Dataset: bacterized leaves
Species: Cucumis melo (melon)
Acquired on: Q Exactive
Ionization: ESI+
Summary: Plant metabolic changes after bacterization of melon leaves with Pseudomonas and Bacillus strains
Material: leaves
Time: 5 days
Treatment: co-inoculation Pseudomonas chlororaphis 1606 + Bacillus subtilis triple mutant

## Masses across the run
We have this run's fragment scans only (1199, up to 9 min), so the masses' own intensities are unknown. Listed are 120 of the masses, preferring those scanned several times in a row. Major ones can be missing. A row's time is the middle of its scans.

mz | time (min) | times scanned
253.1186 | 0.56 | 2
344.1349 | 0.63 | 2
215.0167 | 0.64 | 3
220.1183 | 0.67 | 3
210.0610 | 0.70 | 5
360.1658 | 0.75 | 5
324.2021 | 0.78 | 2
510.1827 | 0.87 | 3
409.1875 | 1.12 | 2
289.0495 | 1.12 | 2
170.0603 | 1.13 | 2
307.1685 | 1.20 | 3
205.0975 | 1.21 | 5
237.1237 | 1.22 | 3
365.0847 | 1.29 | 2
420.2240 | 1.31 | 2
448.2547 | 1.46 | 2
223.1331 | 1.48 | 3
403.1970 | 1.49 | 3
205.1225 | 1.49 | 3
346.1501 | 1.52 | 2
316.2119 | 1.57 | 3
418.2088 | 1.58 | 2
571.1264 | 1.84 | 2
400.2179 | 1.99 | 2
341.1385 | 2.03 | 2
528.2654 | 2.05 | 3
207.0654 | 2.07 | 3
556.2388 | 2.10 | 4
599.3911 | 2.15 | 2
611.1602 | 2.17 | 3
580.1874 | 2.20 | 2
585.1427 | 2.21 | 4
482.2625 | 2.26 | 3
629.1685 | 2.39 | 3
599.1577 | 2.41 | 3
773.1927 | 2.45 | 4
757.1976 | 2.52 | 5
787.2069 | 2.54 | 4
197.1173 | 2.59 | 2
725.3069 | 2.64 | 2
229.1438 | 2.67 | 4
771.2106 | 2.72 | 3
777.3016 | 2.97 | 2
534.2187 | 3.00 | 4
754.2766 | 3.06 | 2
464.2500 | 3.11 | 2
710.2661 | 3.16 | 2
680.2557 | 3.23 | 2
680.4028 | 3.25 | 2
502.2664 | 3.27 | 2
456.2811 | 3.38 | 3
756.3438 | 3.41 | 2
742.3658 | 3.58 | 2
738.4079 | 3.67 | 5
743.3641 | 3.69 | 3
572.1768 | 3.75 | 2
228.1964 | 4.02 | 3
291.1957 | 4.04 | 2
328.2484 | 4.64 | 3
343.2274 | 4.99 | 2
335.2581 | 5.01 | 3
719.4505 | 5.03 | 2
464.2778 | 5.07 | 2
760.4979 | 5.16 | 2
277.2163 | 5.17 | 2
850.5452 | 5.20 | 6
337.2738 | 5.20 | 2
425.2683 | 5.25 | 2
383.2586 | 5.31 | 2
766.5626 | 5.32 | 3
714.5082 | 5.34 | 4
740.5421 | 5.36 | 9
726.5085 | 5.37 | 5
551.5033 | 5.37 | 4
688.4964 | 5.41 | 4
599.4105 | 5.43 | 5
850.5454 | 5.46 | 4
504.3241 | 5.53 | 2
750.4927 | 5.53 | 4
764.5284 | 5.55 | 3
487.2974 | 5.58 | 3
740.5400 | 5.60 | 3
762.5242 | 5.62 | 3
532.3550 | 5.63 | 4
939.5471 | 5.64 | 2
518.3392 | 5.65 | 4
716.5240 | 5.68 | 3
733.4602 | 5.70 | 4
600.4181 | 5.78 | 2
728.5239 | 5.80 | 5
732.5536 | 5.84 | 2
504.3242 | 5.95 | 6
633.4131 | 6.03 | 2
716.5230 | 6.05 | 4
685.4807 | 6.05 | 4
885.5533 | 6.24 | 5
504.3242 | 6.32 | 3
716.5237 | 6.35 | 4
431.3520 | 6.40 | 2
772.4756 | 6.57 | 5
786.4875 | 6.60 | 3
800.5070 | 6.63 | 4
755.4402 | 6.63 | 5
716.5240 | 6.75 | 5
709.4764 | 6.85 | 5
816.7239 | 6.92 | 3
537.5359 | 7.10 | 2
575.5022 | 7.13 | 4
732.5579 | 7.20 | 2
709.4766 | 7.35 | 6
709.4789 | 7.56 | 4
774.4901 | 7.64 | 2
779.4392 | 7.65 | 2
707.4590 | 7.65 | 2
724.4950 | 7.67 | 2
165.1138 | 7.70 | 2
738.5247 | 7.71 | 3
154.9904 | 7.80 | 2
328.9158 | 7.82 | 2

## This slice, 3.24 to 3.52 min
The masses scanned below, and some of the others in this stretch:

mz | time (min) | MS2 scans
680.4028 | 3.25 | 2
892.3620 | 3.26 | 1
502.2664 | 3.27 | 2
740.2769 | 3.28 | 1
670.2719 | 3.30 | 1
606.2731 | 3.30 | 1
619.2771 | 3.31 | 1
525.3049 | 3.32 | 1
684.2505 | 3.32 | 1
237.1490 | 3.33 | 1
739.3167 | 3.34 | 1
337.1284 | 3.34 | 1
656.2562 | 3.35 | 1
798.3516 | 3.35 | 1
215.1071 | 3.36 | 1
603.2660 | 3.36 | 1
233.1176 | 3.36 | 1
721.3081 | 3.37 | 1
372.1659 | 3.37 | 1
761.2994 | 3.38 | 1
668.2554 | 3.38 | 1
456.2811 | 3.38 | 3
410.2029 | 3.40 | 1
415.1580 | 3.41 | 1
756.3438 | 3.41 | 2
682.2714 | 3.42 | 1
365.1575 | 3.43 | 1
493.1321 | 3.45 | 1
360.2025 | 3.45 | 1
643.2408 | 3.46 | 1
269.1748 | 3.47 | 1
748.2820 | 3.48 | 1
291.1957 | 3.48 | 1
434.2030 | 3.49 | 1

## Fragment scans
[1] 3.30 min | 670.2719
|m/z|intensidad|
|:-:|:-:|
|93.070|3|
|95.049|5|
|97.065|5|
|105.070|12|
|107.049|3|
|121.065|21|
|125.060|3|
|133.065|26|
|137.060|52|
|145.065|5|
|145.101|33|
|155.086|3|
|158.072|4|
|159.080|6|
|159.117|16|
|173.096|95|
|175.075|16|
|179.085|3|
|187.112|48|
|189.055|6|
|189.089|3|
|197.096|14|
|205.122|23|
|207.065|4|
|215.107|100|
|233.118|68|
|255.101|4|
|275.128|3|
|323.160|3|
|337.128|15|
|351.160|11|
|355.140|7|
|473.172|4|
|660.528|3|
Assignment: Tentative formulas, best first: C31H44NO15+ 0.83. Top candidate: [M+NH4]+ of C31H40O15. If C31H44NO15+: assigned product ions: 355.140 C17H23O8+, 351.160 C22H23O4+, 337.128 C17H21O7+, 233.118 C14H17O3+, 215.107 C14H15O2+, 205.122 C13H17O2+, 197.096 C14H13O+, 189.055 C11H9O3+, 187.112 C13H15O+, 175.075 C11H11O2+, 173.096 C12H13O+, 159.117 C12H15+, 159.080 C11H11O+, 145.101 C11H13+, 145.065 C10H9O+, 137.060 C8H9O2+, 133.065 C9H9O+, 121.065 C8H9O+, 105.070 C8H9+, 97.065 C6H9O+, 95.049 C6H7O+.

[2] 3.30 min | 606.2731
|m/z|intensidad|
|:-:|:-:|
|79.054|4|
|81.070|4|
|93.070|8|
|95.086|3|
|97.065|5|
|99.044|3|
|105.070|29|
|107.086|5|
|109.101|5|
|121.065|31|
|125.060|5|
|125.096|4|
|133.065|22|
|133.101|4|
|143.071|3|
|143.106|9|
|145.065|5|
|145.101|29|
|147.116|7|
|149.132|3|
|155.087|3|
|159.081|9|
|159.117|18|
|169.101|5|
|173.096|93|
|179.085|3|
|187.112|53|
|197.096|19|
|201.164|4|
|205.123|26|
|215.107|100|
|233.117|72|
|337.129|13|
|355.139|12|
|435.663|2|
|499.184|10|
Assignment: Small ions: 159.117 C12H15+, 145.101 C11H13+, 143.106 C8H15O2+, 121.065 C8H9O+, 109.101 C8H13+, 105.070 C8H9+, 93.070 C7H9+. Tentative formulas, best first: C31H44NO9S+ 0.16.

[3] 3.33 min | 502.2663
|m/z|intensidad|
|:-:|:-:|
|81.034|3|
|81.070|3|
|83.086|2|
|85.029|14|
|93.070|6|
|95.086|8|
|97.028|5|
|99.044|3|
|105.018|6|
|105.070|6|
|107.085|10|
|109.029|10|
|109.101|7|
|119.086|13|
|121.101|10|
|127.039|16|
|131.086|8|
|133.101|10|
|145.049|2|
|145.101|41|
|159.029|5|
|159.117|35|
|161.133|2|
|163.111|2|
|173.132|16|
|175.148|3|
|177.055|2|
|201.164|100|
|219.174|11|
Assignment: Ion C24H40NO10+, likely [M+NH4]+ of C24H36O10; structure open. Likely class: Prenol lipids.
Peak formulas, by exact mass: 85.029 C4H5O2+; 93.070 C7H9+; 95.086 C7H11+; 97.028 C5H5O2+; 105.018 C3H5O4+; 105.070 C8H9+; 107.085 C8H11+; 109.029 C6H5O2+; 109.101 C8H13+; 119.086 C9H11+; 121.101 C9H13+; 127.039 C6H7O3+; 131.086 C10H11+; 133.101 C10H13+; 145.101 C11H13+; 159.029 C6H7O5+; 159.117 C12H15+; 173.132 C13H17+; 201.164 C15H21+; 219.174 C15H23O+

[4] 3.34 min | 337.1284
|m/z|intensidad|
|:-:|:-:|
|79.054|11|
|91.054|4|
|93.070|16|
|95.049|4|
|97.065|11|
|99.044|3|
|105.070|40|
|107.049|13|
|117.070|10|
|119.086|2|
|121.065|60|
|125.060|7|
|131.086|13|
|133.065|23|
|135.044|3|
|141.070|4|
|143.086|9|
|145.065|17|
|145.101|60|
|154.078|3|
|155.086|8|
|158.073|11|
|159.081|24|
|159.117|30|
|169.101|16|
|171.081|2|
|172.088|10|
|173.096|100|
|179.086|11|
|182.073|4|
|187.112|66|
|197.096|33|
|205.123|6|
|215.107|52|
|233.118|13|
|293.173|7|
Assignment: Composition C17H21O7+; not identified further.
Peak formulas, by exact mass: 79.054 C6H7+; 91.054 C7H7+; 93.070 C7H9+; 95.049 C6H7O+; 97.065 C6H9O+; 105.070 C8H9+; 107.049 C7H7O+; 117.070 C9H9+; 121.065 C8H9O+; 125.060 C7H9O2+; 131.086 C10H11+; 133.065 C9H9O+; 143.086 C11H11+; 145.065 C10H9O+; 145.101 C11H13+; 155.086 C12H11+; 158.073 C11H10O+•; 159.081 C11H11O+; 159.117 C12H15+; 169.101 C13H13+; 173.096 C12H13O+; 179.086 C14H11+; 187.112 C13H15O+; 197.096 C14H13O+; 205.123 C13H17O2+; 215.107 C14H15O2+; 233.118 C14H17O3+

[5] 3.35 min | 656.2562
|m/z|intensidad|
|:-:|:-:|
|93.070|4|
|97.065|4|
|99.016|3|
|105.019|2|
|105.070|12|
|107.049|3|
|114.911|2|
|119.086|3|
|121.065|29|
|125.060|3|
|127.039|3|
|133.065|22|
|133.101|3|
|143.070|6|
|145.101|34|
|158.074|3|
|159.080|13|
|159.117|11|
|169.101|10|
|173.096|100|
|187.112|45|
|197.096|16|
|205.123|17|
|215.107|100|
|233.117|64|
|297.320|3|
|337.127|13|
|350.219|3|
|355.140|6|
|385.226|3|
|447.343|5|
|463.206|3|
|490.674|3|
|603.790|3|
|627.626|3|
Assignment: Tentative formulas, best first: C30H42NO15+ 0.86. Top candidate: [M+NH4]+ of C30H38O15. If C30H42NO15+: assigned ions: 355.140 C17H23O8+, 233.117 C14H17O3+, 215.107 C14H15O2+, 205.123 C13H17O2+, 197.096 C14H13O+, 187.112 C13H15O+, 173.096 C12H13O+, 169.101 C13H13+, 159.117 C12H15+, 159.080 C11H11O+, 145.101 C11H13+, 143.070 C7H11O3+, 133.065 C9H9O+, 121.065 C8H9O+, 105.070 C8H9+, 97.065 C6H9O+.

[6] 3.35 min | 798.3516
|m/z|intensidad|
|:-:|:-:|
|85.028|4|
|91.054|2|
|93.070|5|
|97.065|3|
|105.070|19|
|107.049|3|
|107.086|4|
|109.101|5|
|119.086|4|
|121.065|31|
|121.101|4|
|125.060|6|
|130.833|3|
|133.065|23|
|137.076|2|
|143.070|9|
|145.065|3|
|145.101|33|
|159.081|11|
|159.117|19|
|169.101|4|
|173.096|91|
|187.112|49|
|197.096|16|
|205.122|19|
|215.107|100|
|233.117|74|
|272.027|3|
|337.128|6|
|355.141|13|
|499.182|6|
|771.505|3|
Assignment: Best ion formula, uncertain: C38H56NO17+.
Peak formulas, by exact mass: 93.070 C7H9+; 105.070 C8H9+; 107.086 C8H11+; 109.101 C8H13+; 121.065 C8H9O+; 125.060 C7H9O2+; 133.065 C9H9O+; 143.070 C7H11O3+; 145.101 C11H13+; 159.081 C11H11O+; 159.117 C12H15+; 169.101 C13H13+; 173.096 C12H13O+; 187.112 C13H15O+; 197.096 C14H13O+; 205.122 C13H17O2+; 215.107 C14H15O2+; 233.117 C14H17O3+; 337.128 C17H21O7+; 355.141 C20H21NO5+•; 499.182 C23H31O12+

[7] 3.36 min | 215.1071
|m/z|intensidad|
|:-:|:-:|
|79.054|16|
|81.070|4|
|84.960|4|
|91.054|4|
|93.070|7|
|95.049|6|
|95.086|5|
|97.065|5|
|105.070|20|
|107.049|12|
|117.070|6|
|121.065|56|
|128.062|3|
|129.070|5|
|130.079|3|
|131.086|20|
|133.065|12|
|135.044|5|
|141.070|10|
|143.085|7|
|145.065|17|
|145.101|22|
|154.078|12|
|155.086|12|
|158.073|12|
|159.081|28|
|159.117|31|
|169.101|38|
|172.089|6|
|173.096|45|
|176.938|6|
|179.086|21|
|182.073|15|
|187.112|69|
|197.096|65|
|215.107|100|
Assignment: Composition C14H15O2+; not identified further. May be an in-source fragment.
Peak formulas, by exact mass: 79.054 C6H7+; 81.070 C6H9+; 91.054 C7H7+; 93.070 C7H9+; 95.049 C6H7O+; 95.086 C7H11+; 97.065 C6H9O+; 105.070 C8H9+; 107.049 C7H7O+; 117.070 C9H9+; 121.065 C8H9O+; 129.070 C10H9+; 131.086 C10H11+; 133.065 C9H9O+; 135.044 C8H7O2+; 141.070 C11H9+; 143.085 C11H11+; 145.065 C10H9O+; 145.101 C11H13+; 154.078 C12H10+•; 155.086 C12H11+; 158.073 C11H10O+•; 159.081 C11H11O+; 159.117 C12H15+; 169.101 C13H13+; 173.096 C12H13O+; 179.086 C14H11+; 182.073 C13H10O+•; 187.112 C13H15O+; 197.096 C14H13O+; 215.107 C14H15O2+ (precursor)

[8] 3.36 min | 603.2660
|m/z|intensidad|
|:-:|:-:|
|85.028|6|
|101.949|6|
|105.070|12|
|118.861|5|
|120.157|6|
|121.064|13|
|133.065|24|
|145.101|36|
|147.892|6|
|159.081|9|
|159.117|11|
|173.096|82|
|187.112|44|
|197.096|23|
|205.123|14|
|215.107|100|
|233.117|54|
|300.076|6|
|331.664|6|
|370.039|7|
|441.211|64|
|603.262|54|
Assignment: Tentative formulas, best first: C28H43O14+ 0.79. Top candidate: [M+H]+ of C28H42O14. If C28H43O14+: assigned product ions: 441.211 C22H33O9+, 233.117 C14H17O3+, 215.107 C14H15O2+, 205.123 C13H17O2+, 197.096 C14H13O+, 187.112 C13H15O+, 173.096 C12H13O+, 159.117 C12H15+, 159.081 C11H11O+, 145.101 C11H13+, 133.065 C9H9O+, 121.064 C8H9O+, 105.070 C8H9+, 85.028 C4H5O2+.

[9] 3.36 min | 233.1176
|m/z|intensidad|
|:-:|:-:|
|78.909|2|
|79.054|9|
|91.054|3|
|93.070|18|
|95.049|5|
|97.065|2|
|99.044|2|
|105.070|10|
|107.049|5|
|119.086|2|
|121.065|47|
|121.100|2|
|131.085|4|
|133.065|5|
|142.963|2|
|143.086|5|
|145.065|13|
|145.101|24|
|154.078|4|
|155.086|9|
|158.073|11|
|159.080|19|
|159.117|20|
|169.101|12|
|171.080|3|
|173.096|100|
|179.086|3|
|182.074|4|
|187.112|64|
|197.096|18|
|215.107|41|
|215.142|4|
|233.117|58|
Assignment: Composition C14H17O3+; not identified further. May be an in-source fragment.
Peak formulas, by exact mass: 79.054 C6H7+; 93.070 C7H9+; 95.049 C6H7O+; 105.070 C8H9+; 107.049 C7H7O+; 121.065 C8H9O+; 133.065 C9H9O+; 143.086 C11H11+; 145.065 C10H9O+; 145.101 C11H13+; 155.086 C12H11+; 158.073 C11H10O+•; 159.080 C11H11O+; 159.117 C12H15+; 169.101 C13H13+; 173.096 C12H13O+; 187.112 C13H15O+; 197.096 C14H13O+; 215.107 C14H15O2+; 233.117 C14H17O3+ (precursor)

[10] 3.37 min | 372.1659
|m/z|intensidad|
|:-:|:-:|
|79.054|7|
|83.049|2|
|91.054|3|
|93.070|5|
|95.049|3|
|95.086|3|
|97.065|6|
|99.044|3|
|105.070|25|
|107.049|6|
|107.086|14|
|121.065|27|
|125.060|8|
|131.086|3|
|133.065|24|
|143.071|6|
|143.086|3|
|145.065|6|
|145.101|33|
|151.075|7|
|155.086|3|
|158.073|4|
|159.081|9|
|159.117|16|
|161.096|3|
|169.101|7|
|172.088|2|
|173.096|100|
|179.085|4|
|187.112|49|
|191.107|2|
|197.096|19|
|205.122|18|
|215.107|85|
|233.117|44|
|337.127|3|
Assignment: Ion C17H26NO8+, likely [M+NH4]+ of C17H22O8; structure open.
Peak formulas, by exact mass: 79.054 C6H7+; 93.070 C7H9+; 97.065 C6H9O+; 105.070 C8H9+; 107.049 C7H7O+; 107.086 C8H11+; 121.065 C8H9O+; 125.060 C7H9O2+; 133.065 C9H9O+; 143.071 C7H11O3+; 145.065 C10H9O+; 145.101 C11H13+; 151.075 C9H11O2+; 159.081 C11H11O+; 159.117 C12H15+; 169.101 C13H13+; 173.096 C12H13O+; 179.085 C14H11+; 187.112 C13H15O+; 197.096 C14H13O+; 205.122 C13H17O2+; 215.107 C14H15O2+; 233.117 C14H17O3+

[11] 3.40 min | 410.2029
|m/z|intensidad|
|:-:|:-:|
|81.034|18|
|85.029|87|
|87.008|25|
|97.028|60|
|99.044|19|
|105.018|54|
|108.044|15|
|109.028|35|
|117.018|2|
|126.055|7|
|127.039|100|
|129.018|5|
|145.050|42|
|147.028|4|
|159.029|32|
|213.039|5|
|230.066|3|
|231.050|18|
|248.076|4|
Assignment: Ion C17H32NO10+, likely [M+NH4]+ of C17H28O10; structure open.
Structure candidates for C17H28O10 [M+NH4]+, most likely first: CCCCCCCC(=O)OC1OC(COC(=O)CC(=O)O)C(O)C(O)C1O (in silico) (0.19); none of these (0.81)
Peak formulas, by exact mass: 81.034 C5H5O+; 85.029 C4H5O2+; 87.008 C3H3O3+; 97.028 C5H5O2+; 99.044 C5H7O2+; 105.018 C3H5O4+; 109.028 C6H5O2+; 127.039 C6H7O3+; 129.018 C5H5O4+; 145.050 C6H9O4+; 147.028 C5H7O5+; 159.029 C6H7O5+; 213.039 C9H9O6+; 248.076 C9H14NO7+

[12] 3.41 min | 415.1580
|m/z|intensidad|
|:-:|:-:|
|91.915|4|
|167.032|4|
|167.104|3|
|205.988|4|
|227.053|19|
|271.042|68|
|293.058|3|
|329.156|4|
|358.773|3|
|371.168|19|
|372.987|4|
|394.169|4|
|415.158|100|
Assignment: Comes out with scan 11, and together they fit one molecule, C17H28O10, as [M+NH4]+ there and [M+Na]+ here. The ion is then C17H28NaO10+.
Structure candidates for C17H28O10 [M+Na]+, most likely first: CCCCCCCC(=O)OC1OC(COC(=O)CC(=O)O)C(O)C(O)C1O (in silico) (0.19); none of these (0.81)
Peak formulas, by exact mass: 167.032 C6H8NaO4+; 167.104 C8H16NaO2+; 227.053 C8H12NaO6+; 271.042 C9H12NaO8+; 371.168 C16H28NaO8+; 415.158 C17H28NaO10+ (precursor)

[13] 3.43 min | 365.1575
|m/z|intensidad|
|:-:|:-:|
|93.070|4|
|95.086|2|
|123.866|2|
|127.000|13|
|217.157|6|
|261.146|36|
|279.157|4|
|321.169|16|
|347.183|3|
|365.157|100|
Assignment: Ion C17H26NaO7+, likely [M+Na]+ of C17H26O7; structure open.
Peak formulas, by exact mass: 93.070 C7H9+; 95.086 C7H11+; 127.000 C3H4NaO4+; 217.157 C13H22NaO+; 261.146 C14H22NaO3+; 279.157 C14H24NaO4+; 321.169 C16H26NaO5+; 365.157 C17H26NaO7+ (precursor)

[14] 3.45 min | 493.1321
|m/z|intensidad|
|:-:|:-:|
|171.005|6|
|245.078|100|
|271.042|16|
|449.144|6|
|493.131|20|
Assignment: Ion C21H26NaO12+, likely [M+Na]+ of C21H26O12; structure open.
Structure candidates for C21H26O12 [M+Na]+, most likely first: CCCCOC(=O)c1ccccc1C(=O)OC1OC(COC(=O)CC(=O)O)C(O)C(O)C1O (in silico) (0.14); none of these (0.86)
Peak formulas, by exact mass: 245.078 C12H14NaO4+; 271.042 C9H12NaO8+; 493.131 C21H26NaO12+ (precursor)

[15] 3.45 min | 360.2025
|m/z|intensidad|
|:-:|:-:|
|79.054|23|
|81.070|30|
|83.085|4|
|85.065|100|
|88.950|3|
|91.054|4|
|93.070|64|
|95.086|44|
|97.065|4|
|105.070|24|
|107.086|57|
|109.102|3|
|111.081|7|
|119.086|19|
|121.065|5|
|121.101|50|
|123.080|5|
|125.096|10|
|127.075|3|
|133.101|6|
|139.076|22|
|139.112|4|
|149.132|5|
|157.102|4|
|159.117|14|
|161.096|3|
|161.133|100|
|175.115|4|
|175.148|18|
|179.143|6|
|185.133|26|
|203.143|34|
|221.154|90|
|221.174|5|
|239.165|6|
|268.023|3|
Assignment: Comes out with scan 13, and the two masses fit one molecule, C17H26O7, as [M+Na]+ there and [M+NH4]+ here. The ion is then C17H30NO7+.
Peak formulas, by exact mass: 79.054 C6H7+; 81.070 C6H9+; 85.065 C5H9O+; 93.070 C7H9+; 95.086 C7H11+; 97.065 C6H9O+; 105.070 C8H9+; 107.086 C8H11+; 111.081 C7H11O+; 119.086 C9H11+; 121.065 C8H9O+; 121.101 C9H13+; 123.080 C8H11O+; 125.096 C8H13O+; 133.101 C10H13+; 139.076 C8H11O2+; 139.112 C9H15O+; 149.132 C11H17+; 159.117 C12H15+; 161.133 C12H17+; 175.148 C13H19+; 179.143 C12H19O+; 185.133 C14H17+; 203.143 C14H19O+; 221.154 C14H21O2+; 221.174 C11H25O4+; 239.165 C14H23O3+

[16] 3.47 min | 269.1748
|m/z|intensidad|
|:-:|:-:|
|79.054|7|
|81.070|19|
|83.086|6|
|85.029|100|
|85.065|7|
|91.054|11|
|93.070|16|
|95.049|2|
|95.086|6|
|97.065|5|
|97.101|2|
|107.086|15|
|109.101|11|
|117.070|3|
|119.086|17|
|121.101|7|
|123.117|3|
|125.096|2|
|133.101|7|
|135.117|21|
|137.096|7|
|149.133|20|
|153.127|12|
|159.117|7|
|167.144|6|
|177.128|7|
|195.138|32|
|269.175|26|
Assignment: Composition C15H25O4+; not identified further.
Peak formulas, by exact mass: 79.054 C6H7+; 81.070 C6H9+; 83.086 C6H11+; 85.029 C4H5O2+; 85.065 C5H9O+; 91.054 C7H7+; 93.070 C7H9+; 95.086 C7H11+; 97.065 C6H9O+; 107.086 C8H11+; 109.101 C8H13+; 119.086 C9H11+; 121.101 C9H13+; 133.101 C10H13+; 135.117 C10H15+; 137.096 C9H13O+; 149.133 C11H17+; 153.127 C10H17O+; 159.117 C12H15+; 167.144 C11H19O+; 177.128 C12H17O+; 195.138 C12H19O2+; 269.175 C15H25O4+ (precursor)

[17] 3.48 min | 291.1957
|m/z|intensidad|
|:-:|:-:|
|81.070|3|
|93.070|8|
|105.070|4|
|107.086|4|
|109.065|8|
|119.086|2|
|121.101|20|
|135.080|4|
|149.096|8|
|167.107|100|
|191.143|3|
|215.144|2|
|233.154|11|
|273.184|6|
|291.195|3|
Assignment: Composition C18H27O3+; not identified further.
Peak formulas, by exact mass: 93.070 C7H9+; 107.086 C8H11+; 109.065 C7H9O+; 121.101 C9H13+; 149.096 C10H13O+; 167.107 C10H15O2+; 233.154 C15H21O2+; 273.184 C18H25O2+; 291.195 C18H27O3+ (precursor)

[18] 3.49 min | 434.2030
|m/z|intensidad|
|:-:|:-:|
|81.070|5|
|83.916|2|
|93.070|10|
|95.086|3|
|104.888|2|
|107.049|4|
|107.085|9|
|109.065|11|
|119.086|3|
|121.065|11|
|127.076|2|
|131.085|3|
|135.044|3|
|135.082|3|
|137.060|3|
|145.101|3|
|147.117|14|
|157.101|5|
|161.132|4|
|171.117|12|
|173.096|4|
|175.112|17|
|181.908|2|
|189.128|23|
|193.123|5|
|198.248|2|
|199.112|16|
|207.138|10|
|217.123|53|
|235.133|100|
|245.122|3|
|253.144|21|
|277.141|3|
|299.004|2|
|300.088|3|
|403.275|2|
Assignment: Ion C19H32NO10+, likely [M+NH4]+ of C19H28O10; structure open. Likely class: Carboxylic acids and derivatives.
Peak formulas, by exact mass: 81.070 C6H9+; 93.070 C7H9+; 107.049 C7H7O+; 107.085 C8H11+; 109.065 C7H9O+; 121.065 C8H9O+; 147.117 C11H15+; 157.101 C12H13+; 161.132 C12H17+; 171.117 C13H15+; 175.112 C12H15O+; 189.128 C13H17O+; 193.123 C12H17O2+; 199.112 C14H15O+; 207.138 C13H19O2+; 217.123 C14H17O2+; 235.133 C14H19O3+; 253.144 C14H21O4+

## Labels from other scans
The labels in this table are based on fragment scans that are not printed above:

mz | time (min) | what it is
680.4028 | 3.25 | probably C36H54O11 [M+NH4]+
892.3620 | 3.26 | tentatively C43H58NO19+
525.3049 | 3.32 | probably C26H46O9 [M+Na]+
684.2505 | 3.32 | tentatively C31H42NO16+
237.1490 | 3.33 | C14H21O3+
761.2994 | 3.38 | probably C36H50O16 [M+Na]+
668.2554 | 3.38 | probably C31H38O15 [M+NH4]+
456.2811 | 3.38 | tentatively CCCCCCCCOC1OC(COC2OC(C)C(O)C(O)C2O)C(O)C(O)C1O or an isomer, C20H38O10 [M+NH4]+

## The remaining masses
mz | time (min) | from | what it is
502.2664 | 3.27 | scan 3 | probably C24H36O10 [M+NH4]+
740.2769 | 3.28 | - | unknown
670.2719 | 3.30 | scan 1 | unknown
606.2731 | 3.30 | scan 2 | unknown
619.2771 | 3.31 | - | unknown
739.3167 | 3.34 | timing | probably [M+H]+ of the molecule that gives 761.2994 (C36H50O16)
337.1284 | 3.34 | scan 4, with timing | probably [M+H-H2O]+ of the molecule that gives 372.1659 (C17H22O8)
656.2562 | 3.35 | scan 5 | unknown
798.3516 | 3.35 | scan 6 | tentatively C38H56NO17+
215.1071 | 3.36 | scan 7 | C14H15O2+
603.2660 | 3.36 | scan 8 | unknown
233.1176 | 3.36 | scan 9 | C14H17O3+
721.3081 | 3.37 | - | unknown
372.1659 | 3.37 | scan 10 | probably C17H22O8 [M+NH4]+
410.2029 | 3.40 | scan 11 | probably C17H28O10 [M+NH4]+
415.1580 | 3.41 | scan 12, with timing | probably [M+Na]+ of the molecule that gives 410.2029 (C17H28O10)
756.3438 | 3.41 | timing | probably [M+NH4]+ of the molecule that gives 761.2994 (C36H50O16)
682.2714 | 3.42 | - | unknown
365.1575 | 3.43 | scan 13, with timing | probably [M+Na]+ of the molecule that gives 360.2025 (C17H26O7)
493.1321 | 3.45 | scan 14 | probably C21H26O12 [M+Na]+
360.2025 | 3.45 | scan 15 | probably C17H26O7 [M+NH4]+
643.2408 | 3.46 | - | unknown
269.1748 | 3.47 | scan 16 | C15H25O4+
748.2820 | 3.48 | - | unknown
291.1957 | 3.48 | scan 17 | C18H27O3+
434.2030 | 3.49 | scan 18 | probably C19H28O10 [M+NH4]+

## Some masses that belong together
- At 3.37 min, 2 masses probably come from one molecule, C17H22O8: 372.1659 [M+NH4]+ and 337.1284 [M+H-H2O]+.
- At 3.38 min, 3 masses probably come from one molecule, C36H50O16: 761.2994 [M+Na]+, 739.3167 [M+H]+ and 756.3438 [M+NH4]+.
- At 3.40 min, 2 masses probably come from one molecule, C17H28O10: 410.2029 [M+NH4]+ and 415.1580 [M+Na]+.
- At 3.45 min, 2 masses probably come from one molecule, C17H26O7: 360.2025 [M+NH4]+ and 365.1575 [M+Na]+.